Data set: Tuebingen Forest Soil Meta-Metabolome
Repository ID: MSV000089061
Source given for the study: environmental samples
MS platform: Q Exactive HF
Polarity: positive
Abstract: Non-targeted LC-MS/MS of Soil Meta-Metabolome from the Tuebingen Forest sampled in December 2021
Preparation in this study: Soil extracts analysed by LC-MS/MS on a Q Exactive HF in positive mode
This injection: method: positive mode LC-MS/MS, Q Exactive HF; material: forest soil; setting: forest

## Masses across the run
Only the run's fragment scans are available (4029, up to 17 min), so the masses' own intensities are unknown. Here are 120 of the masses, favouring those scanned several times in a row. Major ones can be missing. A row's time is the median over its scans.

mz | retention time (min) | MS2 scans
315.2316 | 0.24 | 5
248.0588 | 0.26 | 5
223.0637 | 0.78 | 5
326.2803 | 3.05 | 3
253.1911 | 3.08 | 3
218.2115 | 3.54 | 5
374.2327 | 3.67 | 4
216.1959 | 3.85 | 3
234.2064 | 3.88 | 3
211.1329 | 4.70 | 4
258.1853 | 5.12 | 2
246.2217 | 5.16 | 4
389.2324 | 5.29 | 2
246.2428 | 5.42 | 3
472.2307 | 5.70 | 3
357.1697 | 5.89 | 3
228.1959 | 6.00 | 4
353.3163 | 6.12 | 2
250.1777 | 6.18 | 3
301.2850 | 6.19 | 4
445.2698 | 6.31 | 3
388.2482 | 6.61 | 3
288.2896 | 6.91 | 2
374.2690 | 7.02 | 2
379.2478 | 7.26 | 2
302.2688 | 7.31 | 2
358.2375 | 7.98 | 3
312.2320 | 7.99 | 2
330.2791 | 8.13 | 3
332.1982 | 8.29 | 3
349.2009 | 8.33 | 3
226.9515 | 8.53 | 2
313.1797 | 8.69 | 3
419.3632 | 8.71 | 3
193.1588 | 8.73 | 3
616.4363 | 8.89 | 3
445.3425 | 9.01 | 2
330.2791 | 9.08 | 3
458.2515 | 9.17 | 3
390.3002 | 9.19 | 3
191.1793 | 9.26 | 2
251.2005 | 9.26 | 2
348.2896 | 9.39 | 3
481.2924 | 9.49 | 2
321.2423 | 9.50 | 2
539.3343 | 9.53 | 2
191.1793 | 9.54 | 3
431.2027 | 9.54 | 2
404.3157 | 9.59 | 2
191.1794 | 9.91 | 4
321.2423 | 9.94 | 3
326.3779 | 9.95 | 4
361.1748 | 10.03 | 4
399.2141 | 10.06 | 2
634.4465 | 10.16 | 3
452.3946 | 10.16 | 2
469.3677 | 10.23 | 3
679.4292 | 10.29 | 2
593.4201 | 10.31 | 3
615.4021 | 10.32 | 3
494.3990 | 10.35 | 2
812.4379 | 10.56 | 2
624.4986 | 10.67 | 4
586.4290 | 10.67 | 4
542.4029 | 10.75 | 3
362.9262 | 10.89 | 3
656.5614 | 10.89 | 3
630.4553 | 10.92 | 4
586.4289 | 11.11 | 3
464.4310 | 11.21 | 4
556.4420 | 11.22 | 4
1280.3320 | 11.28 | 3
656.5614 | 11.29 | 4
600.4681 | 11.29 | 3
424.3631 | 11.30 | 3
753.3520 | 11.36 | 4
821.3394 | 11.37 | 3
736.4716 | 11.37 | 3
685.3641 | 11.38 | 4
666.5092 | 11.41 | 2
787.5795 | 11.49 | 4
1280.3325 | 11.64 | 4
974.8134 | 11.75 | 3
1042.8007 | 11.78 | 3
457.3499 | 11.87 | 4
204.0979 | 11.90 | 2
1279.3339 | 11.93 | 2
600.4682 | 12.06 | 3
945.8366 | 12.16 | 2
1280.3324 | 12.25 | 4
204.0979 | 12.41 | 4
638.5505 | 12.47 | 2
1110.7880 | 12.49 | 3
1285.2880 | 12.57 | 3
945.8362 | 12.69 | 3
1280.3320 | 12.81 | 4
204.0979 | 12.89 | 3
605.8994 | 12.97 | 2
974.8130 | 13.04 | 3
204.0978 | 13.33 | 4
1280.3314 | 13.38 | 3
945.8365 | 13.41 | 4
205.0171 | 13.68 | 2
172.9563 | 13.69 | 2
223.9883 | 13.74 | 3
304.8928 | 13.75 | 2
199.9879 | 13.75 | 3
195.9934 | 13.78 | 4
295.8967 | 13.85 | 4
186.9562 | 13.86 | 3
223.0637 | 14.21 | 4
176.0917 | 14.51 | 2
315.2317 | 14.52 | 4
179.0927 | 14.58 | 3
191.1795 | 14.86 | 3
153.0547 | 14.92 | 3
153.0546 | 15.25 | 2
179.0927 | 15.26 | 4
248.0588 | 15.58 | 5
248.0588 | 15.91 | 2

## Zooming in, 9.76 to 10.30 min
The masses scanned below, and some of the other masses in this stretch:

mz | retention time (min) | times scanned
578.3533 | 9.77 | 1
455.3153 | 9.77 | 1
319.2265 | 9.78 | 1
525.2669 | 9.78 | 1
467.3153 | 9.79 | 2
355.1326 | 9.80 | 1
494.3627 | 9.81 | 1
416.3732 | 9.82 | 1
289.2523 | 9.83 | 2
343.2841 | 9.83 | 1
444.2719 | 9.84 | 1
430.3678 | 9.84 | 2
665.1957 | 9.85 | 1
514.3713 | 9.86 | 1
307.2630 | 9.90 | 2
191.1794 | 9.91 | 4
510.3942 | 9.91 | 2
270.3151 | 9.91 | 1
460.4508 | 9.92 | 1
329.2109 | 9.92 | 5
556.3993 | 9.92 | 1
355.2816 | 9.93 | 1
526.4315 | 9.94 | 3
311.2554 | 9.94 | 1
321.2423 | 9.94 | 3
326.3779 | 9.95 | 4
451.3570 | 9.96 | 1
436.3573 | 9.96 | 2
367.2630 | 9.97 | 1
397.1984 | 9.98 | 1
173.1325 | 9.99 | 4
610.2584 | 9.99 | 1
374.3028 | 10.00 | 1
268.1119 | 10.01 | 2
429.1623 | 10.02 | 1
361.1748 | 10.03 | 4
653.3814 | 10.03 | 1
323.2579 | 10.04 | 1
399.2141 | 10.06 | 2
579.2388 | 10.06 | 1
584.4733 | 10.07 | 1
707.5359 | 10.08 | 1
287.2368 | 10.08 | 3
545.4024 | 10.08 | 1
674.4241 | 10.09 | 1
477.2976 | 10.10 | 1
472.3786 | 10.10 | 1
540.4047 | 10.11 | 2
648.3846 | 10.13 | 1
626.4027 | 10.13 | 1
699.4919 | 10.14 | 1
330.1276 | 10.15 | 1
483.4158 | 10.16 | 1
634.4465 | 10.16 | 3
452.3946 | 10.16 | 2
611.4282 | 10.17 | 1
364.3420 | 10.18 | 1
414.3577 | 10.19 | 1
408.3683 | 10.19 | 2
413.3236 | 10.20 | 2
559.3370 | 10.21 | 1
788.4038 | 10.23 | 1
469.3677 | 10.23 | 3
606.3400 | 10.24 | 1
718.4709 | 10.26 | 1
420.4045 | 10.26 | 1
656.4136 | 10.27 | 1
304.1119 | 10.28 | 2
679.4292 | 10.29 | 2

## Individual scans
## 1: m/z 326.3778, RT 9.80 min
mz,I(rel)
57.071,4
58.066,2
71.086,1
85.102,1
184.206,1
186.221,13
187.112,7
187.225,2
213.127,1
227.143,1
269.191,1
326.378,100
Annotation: [M]+ of C22H48N: Didecyl-dimethylammonium, CCCCCCCCCC[N+](C)(C)CCCCCCCCCC, or an isomer much like it.
Fragment ions:
  57.071 = C4H9+
  58.066 = C3H8N+
  71.086 = C5H11+
  85.102 = C6H13+
  184.206 = C12H26N+ loss of C10H22
  186.221 = C12H28N+ loss of C10H20
  326.378 = precursor

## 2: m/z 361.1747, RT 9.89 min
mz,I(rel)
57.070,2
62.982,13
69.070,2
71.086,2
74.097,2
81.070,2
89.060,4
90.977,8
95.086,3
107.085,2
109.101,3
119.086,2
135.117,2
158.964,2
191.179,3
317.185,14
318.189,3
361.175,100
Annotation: Mass differences fit CO2 to 317.185. Low-mass fragments fit 135.117 C10H15+, 119.086 C9H11+, 109.101 C8H13+, 107.085 C8H11+, 95.086 C7H11+, 89.060 C4H9O2+, 81.070 C6H9+, 74.097 C4H12N+, 71.086 C5H11+, 69.070 C5H9+, 57.070 C4H9+. Commonly read as 89.060 (polyethylene glycol unit), though other structures fit.

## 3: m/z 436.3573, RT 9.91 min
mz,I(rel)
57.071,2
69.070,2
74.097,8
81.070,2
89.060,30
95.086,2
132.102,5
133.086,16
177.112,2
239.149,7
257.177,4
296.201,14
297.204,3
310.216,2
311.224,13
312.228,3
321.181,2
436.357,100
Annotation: Low-mass fragments fit 132.102 C6H14NO2+, 95.086 C7H11+, 89.060 C4H9O2+, 81.070 C6H9+, 74.097 C4H12N+, 69.070 C5H9+. Commonly read as 89.060 (polyethylene glycol unit), though other structures fit.

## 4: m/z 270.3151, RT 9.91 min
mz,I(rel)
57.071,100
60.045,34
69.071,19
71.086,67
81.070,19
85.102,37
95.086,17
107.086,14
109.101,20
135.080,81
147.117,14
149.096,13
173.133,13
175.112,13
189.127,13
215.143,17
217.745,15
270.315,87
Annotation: Ion formula probably C18H40N+.

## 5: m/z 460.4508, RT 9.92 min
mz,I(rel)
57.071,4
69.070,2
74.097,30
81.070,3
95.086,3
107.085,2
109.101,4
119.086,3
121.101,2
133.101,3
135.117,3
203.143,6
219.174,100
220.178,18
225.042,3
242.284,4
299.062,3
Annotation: Ion formula probably C31H58NO+. Likely class: Benzene and substituted derivatives.
Fragment ions:
  74.097 = C4H12N+
  203.143 = C14H19O+
  219.174 = C15H23O+

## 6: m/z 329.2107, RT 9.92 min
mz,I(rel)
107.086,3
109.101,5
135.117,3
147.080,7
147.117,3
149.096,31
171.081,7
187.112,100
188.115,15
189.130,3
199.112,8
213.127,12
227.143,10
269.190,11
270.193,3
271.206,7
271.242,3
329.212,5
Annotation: [M+H]+ of C21H28O3; a weak lead is methyl 7-oxodehydroabietate, COC(=O)C1(C)CCCC2(C)c3ccc(C(C)C)cc3C(=O)CC12 or something close to it.
Candidates for C21H28O3 [M+H]+, with the chance of each:
  methyl 7-oxodehydroabietate, COC(=O)C1(C)CCCC2(C)c3ccc(C(C)C)cc3C(=O)CC12, p=0.30
  COC(=O)C1(C)CCCC2(C)c3cc(O)c(C(C)C)cc3C=CC12, p=0.10
  C=C(C)c1cc(O)cc2c1CCC1C(C)(C(=O)OC)CCCC21C, p=0.08
  other, p=0.52
Fragment ions:
  109.101 = C8H13+
  147.080 = C10H11O+ loss of C11H18O2
  149.096 = C10H13O+ loss of C11H16O2
  171.081 = C12H11O+ loss of C9H18O2
  187.112 = C13H15O+ loss of C8H14O2
  199.112 = C14H15O+ loss of C7H14O2
  213.127 = C15H17O+ loss of C6H12O2
  227.143 = C16H19O+ loss of C5H10O2
  269.190 = C19H25O+ loss of C2H4O2
  271.206 = C19H27O+ loss of C2H2O2
  329.212 = precursor

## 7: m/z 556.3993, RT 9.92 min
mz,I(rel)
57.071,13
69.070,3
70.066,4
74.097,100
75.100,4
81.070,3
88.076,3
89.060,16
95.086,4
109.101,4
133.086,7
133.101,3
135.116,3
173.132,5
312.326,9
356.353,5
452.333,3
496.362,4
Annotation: The ion is C34H54NO5+.
Fragment ions:
  57.071 = C4H9+
  95.086 = C7H11+
  109.101 = C8H13+
  173.132 = C13H17+
  356.353 = C22H46NO2+

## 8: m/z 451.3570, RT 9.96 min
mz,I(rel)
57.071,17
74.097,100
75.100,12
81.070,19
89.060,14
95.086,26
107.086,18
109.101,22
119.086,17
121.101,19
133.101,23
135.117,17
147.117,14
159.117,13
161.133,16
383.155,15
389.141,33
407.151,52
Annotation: The ion is C31H47O2+.
Fragment ions:
  57.071 = C4H9+
  81.070 = C6H9+
  95.086 = C7H11+
  107.086 = C8H11+
  109.101 = C8H13+
  119.086 = C9H11+
  135.117 = C10H15+
  147.117 = C11H15+
  159.117 = C12H15+
  161.133 = C12H17+

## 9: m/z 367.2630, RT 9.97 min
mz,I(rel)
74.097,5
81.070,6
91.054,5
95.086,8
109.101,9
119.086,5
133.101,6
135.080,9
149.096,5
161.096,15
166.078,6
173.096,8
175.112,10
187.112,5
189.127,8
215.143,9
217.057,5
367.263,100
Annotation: Ion formula probably C25H35O2+. Possibly formed in the source.
Fragment ions:
  81.070 = C6H9+
  91.054 = C7H7+
  95.086 = C7H11+
  109.101 = C8H13+
  119.086 = C9H11+
  135.080 = C9H11O+
  149.096 = C10H13O+
  161.096 = C11H13O+
  166.078 = C13H10+•
  173.096 = C12H13O+ loss of C13H22O
  175.112 = C12H15O+ loss of C13H20O
  187.112 = C13H15O+ loss of C12H20O
  189.127 = C13H17O+ loss of C12H18O
  215.143 = C15H19O+ loss of C10H16O
  367.263 = precursor

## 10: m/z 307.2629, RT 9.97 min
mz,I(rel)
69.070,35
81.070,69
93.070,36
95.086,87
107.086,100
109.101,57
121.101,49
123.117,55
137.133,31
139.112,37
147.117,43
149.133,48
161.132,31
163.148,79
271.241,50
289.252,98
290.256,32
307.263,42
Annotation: The ion is C20H35O2+.
Fragment ions:
  69.070 = C5H9+
  81.070 = C6H9+
  93.070 = C7H9+
  95.086 = C7H11+
  107.086 = C8H11+
  109.101 = C8H13+ loss of C12H22O2
  123.117 = C9H15+ loss of C11H20O2
  137.133 = C10H17+ loss of C10H18O2
  139.112 = C9H15O+ loss of C11H20O
  147.117 = C11H15+ loss of C9H20O2
  149.133 = C11H17+ loss of C9H18O2
  161.132 = C12H17+ loss of C8H18O2
  163.148 = C12H19+ loss of C8H16O2
  289.252 = C20H33O+ loss of H2O
  307.263 = precursor

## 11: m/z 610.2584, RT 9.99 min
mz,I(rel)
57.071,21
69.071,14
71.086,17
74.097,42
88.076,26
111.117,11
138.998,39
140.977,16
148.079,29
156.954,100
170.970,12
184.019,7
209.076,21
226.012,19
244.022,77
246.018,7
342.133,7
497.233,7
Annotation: Low-mass fragments fit 111.117 C8H15+, 88.076 C4H10NO+, 74.097 C4H12N+, 71.086 C5H11+.

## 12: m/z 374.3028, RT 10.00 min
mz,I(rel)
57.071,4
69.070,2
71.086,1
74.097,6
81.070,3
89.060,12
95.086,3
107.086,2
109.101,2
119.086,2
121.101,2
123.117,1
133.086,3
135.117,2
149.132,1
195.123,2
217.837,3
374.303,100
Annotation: The ion is C22H41NNaO2+. Another ion of the same compound would help confirm this.
Fragment ions:
  57.071 = C4H9+
  69.070 = C5H9+
  71.086 = C5H11+
  74.097 = C4H12N+
  81.070 = C6H9+
  95.086 = C7H11+
  107.086 = C8H11+
  109.101 = C8H13+
  119.086 = C9H11+
  123.117 = C9H15+
  135.117 = C10H15+
  149.132 = C11H17+
  374.303 = precursor

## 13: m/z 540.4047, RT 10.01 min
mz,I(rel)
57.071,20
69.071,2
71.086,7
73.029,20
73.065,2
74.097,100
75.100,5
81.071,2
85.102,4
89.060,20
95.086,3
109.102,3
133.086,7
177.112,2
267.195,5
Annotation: The ion is C34H54NO4+.
Fragment ions:
  57.071 = C4H9+
  71.086 = C5H11+
  73.029 = C3H5O2+
  74.097 = C4H12N+
  267.195 = C16H27O3+

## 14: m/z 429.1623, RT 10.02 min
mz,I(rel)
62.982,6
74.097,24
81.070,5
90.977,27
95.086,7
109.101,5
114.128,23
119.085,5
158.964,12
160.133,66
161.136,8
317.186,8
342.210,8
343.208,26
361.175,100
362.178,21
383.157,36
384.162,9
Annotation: Mass differences fit CH2O2 to 383.157. Low-mass fragments fit 160.133 C8H18NO2+, 119.085 C9H11+, 114.128 C7H16N+, 109.101 C8H13+, 95.086 C7H11+, 81.070 C6H9+.

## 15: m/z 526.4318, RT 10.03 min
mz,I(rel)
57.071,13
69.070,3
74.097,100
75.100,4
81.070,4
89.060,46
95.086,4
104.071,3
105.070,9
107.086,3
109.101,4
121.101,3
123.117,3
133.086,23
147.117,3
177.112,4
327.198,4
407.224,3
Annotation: The ion is C27H60NO8+. Likely class: Organooxygen compounds.
Fragment ions:
  57.071 = C4H9+
  95.086 = C7H11+
  105.070 = C8H9+
  109.101 = C8H13+

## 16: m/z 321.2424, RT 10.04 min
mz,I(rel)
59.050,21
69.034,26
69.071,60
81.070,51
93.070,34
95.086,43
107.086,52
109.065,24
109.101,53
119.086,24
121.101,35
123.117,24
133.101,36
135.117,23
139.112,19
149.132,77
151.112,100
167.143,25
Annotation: The ion is C20H33O3+.
Fragment ions:
  59.050 = C3H7O+
  69.034 = C4H5O+
  69.071 = C5H9+
  81.070 = C6H9+
  93.070 = C7H9+
  95.086 = C7H11+
  107.086 = C8H11+
  109.065 = C7H9O+
  109.101 = C8H13+
  119.086 = C9H11+
  123.117 = C9H15+ loss of C11H18O3
  135.117 = C10H15+ loss of C10H18O3
  139.112 = C9H15O+ loss of C11H18O2
  149.132 = C11H17+ loss of C9H16O3
  151.112 = C10H15O+ loss of C10H18O2
  167.143 = C11H19O+ loss of C9H14O2

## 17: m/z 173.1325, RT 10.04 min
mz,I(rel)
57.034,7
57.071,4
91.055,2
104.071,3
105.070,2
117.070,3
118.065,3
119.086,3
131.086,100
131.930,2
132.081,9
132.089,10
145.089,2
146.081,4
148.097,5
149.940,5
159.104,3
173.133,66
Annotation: The ion is C13H17+.
Fragment ions:
  131.086 = C10H11+ loss of C3H6
  173.133 = precursor

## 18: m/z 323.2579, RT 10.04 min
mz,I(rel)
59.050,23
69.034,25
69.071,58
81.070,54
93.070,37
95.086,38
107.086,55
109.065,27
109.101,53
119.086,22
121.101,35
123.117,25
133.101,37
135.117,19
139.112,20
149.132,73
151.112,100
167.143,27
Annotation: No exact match. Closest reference: MG 16:1 ([M+H-H2O]+ 311.2581), shifted by +12.0000 (+C). (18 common, 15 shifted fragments) Ion formula C20H35O3+. The link is tentative.
Fragment ions:
  69.034 = C4H5O+
  69.071 = C5H9+
  81.070 = C6H9+
  93.070 = C7H9+
  95.086 = C7H11+
  107.086 = C8H11+
  109.065 = C7H9O+
  109.101 = C8H13+
  119.086 = C9H11+
  123.117 = C9H15+
  135.117 = C10H15+ loss of C10H20O3
  139.112 = C9H15O+ loss of C11H20O2
  149.132 = C11H17+ loss of C9H18O3
  151.112 = C10H15O+ loss of C10H20O2
  167.143 = C11H19O+ loss of C9H16O2

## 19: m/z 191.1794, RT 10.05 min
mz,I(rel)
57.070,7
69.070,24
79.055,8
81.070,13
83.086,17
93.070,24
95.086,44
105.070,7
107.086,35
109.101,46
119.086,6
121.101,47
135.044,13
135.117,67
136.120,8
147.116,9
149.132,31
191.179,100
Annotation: The ion is C14H23+.
Fragment ions:
  57.070 = C4H9+ loss of C10H14
  69.070 = C5H9+ loss of C9H14
  79.055 = C6H7+ loss of C8H16
  81.070 = C6H9+ loss of C8H14
  83.086 = C6H11+ loss of C8H12
  93.070 = C7H9+ loss of C7H14
  95.086 = C7H11+ loss of C7H12
  105.070 = C8H9+ loss of C6H14
  107.086 = C8H11+ loss of C6H12
  109.101 = C8H13+ loss of C6H10
  119.086 = C9H11+ loss of C5H12
  135.117 = C10H15+ loss of C4H8
  147.116 = C11H15+ loss of C3H8
  149.132 = C11H17+ loss of C3H6
  191.179 = precursor

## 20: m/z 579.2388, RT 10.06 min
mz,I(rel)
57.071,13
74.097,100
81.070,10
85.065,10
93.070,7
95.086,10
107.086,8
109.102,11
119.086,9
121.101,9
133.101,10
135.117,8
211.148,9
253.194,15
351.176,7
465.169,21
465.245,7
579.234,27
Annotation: Low-mass fragments fit 135.117 C10H15+, 119.086 C9H11+, 109.102 C8H13+, 107.086 C8H11+, 95.086 C7H11+, 93.070 C7H9+, 85.065 C5H9O+, 81.070 C6H9+, 74.097 C4H12N+.

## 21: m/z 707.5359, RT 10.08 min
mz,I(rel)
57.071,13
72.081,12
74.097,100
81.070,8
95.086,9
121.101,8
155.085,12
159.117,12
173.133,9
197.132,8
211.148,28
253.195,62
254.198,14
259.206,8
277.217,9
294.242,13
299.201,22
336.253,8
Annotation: Low-mass fragments fit 173.133 C13H17+, 159.117 C12H15+, 95.086 C7H11+, 81.070 C6H9+, 74.097 C4H12N+, 72.081 C4H10N+.

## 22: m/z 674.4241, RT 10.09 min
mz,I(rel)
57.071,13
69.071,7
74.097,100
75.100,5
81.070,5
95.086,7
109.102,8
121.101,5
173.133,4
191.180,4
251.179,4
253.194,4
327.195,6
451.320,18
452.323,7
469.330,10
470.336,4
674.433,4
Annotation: Low-mass fragments fit 109.102 C8H13+, 95.086 C7H11+, 74.097 C4H12N+.

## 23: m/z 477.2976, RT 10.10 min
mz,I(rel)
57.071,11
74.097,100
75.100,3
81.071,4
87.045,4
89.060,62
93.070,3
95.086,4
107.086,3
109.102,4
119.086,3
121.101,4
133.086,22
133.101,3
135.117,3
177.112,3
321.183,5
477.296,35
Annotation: Low-mass fragments fit 89.060 C4H9O2+, 74.097 C4H12N+. Commonly read as 89.060 (polyethylene glycol unit), though other structures fit.

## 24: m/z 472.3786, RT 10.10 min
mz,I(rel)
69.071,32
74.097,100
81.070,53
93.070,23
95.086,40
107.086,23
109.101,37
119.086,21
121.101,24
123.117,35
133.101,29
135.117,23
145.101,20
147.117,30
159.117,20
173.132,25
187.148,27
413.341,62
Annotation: The ion is C30H50NO3+.
Fragment ions:
  69.071 = C5H9+
  81.070 = C6H9+
  93.070 = C7H9+
  95.086 = C7H11+
  107.086 = C8H11+
  109.101 = C8H13+
  119.086 = C9H11+
  123.117 = C9H15+
  135.117 = C10H15+
  145.101 = C11H13+
  147.117 = C11H15+
  159.117 = C12H15+
  173.132 = C13H17+
  187.148 = C14H19+
  413.341 = C28H45O2+ loss of C2H5NO

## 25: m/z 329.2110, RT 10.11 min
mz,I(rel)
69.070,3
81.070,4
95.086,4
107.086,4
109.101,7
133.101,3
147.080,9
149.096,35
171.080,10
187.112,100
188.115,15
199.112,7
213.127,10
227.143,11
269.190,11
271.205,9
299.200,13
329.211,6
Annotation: Ion C21H29O3+, likely [M+H]+ of C21H28O3; structure open. Likely class: Prenol lipids.
Candidates for C21H28O3 [M+H]+, with the chance of each:
  methyl 7-oxodehydroabietate, COC(=O)C1(C)CCCC2(C)c3ccc(C(C)C)cc3C(=O)CC12, p=0.29
  COC(=O)C1(C)CCCC2(C)c3cc(O)c(C(C)C)cc3C=CC12, p=0.10
  C=C(C)c1cc(O)cc2c1CCC1C(C)(C(=O)OC)CCCC21C, p=0.08
  other, p=0.53
Fragment ions:
  81.070 = C6H9+
  95.086 = C7H11+
  107.086 = C8H11+
  109.101 = C8H13+
  147.080 = C10H11O+ loss of C11H18O2
  149.096 = C10H13O+ loss of C11H16O2
  171.080 = C12H11O+ loss of C9H18O2
  187.112 = C13H15O+ loss of C8H14O2
  199.112 = C14H15O+ loss of C7H14O2
  213.127 = C15H17O+ loss of C6H12O2
  227.143 = C16H19O+ loss of C5H10O2
  269.190 = C19H25O+ loss of C2H4O2
  271.205 = C19H27O+ loss of C2H2O2
  299.200 = C20H27O2+ loss of CH2O
  329.211 = precursor

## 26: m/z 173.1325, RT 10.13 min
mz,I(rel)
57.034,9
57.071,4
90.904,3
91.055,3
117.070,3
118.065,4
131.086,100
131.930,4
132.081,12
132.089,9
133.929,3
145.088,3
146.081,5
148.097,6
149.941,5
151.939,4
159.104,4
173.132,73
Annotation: The ion is C13H17+.
Candidates for C13H18O [M+H-H2O]+, with the chance of each:
  4-(4-propan-2-ylphenyl)but-3-en-2-ol, CC(O)C=Cc1ccc(C(C)C)cc1, p=0.09
  2-methyl-3-(4-propan-2-ylphenyl)prop-2-en-1-ol, CC(=Cc1ccc(C(C)C)cc1)CO, p=0.05
  other, p=0.86
Fragment ions:
  131.086 = C10H11+ loss of C3H6
  173.132 = precursor

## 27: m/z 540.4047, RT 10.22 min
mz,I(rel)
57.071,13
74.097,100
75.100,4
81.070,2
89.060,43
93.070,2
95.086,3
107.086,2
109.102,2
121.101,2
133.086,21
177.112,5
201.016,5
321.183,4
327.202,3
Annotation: The ion is C34H54NO4+.
Fragment ions:
  57.071 = C4H9+
  74.097 = C4H12N+

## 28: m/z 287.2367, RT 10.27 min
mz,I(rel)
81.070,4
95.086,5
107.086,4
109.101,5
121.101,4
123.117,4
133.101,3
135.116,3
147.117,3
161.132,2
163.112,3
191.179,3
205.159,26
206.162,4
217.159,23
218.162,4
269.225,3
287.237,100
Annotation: The ion is C20H31O+.
Candidates for C20H30O [M+H]+, with the chance of each:
  C=CC1(C)CCC2=C(CC(=O)C3C(C)(C)CCCC23C)C1, p=0.14
  C=CC1(C)CC(=O)C2=C(CCC3C(C)(C)CCCC23C)C1, p=0.04
  C=CC(=C)CCC1C(C)=CC(=O)C2C(C)(C)CCCC12C, p=0.04
  other, p=0.78
Fragment ions:
  81.070 = C6H9+
  95.086 = C7H11+ loss of C13H20O
  107.086 = C8H11+ loss of C12H20O
  109.101 = C8H13+ loss of C12H18O
  123.117 = C9H15+ loss of C11H16O
  135.116 = C10H15+ loss of C10H16O
  147.117 = C11H15+ loss of C9H16O
  161.132 = C12H17+ loss of C8H14O
  163.112 = C11H15O+ loss of C9H16
  205.159 = C14H21O+ loss of C6H10
  217.159 = C15H21O+ loss of C5H10
  287.237 = precursor

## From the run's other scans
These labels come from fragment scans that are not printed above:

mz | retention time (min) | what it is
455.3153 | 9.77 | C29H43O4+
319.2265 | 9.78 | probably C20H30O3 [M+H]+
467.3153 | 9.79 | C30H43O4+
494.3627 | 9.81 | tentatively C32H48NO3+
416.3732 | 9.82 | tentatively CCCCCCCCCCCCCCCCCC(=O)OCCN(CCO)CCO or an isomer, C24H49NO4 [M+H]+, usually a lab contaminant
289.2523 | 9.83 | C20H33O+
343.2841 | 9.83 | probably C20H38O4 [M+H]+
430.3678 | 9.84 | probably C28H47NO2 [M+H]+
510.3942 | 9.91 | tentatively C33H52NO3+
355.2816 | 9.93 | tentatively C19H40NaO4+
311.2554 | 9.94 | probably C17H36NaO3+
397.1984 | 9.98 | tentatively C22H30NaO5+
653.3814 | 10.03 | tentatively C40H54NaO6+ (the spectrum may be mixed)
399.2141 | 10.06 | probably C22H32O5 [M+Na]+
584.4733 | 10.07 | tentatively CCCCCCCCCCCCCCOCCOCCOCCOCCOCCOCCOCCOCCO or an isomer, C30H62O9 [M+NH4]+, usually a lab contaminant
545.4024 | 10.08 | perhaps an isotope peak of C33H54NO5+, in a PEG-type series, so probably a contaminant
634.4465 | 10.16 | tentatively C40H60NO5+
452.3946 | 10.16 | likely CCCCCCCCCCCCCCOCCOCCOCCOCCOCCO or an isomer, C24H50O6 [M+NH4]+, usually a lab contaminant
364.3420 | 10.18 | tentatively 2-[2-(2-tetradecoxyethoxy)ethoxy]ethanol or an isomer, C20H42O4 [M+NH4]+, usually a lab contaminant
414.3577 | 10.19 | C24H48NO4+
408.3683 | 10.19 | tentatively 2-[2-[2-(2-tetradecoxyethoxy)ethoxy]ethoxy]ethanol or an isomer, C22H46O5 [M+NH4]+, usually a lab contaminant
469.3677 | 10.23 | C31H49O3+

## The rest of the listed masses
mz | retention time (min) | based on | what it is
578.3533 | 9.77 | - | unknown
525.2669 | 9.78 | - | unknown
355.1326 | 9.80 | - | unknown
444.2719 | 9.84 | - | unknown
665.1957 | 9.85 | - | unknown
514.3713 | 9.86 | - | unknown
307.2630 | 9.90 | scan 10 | C20H35O2+
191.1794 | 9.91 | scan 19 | C14H23+
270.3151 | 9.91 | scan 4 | tentatively C18H40N+
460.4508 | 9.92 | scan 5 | tentatively C31H58NO+
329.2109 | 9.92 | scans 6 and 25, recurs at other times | tentatively methyl 7-oxodehydroabietate or an isomer, C21H28O3 [M+H]+ (perhaps background, or a peak's tail)
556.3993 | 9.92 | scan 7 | C34H54NO5+
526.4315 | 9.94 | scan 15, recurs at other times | C27H60NO8+ (perhaps background, or a peak's tail)
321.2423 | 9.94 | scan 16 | C20H33O3+
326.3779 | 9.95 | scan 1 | Didecyl-dimethylammonium or an isomer, C22H48N [M]+, usually a lab contaminant
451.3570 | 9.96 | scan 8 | C31H47O2+
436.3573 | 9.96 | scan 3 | unknown
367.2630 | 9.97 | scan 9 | tentatively C25H35O2+
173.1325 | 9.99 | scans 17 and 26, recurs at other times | C13H17+ (perhaps background, or a peak's tail)
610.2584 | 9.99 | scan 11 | unknown
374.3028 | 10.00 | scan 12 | probably C22H41NNaO2+
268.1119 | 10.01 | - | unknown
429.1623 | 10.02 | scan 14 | unknown
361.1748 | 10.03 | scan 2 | unknown
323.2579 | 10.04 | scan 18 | C20H35O3+
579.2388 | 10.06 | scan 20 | unknown
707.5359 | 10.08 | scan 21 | unknown
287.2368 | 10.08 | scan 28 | C20H31O+
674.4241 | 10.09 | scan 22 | unknown
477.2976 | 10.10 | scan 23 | unknown
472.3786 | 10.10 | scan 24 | C30H50NO3+
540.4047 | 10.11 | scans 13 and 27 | C34H54NO4+
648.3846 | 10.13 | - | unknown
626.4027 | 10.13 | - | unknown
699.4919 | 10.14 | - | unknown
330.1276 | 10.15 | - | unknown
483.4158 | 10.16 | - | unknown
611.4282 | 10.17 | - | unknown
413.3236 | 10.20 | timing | probably [M+Na]+ of the molecule that gives 408.3683 (C22H46O5), usually a lab contaminant
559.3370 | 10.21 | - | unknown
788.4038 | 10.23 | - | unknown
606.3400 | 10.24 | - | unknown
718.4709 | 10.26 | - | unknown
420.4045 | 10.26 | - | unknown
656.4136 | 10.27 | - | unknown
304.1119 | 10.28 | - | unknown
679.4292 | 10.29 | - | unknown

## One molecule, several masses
- At 10.19 min, 2 masses probably come from one molecule, tentatively 2-[2-[2-(2-tetradecoxyethoxy)ethoxy]ethoxy]ethanol or an isomer (C22H46O5), usually a lab contaminant: 408.3683 [M+NH4]+ and 413.3236 [M+Na]+.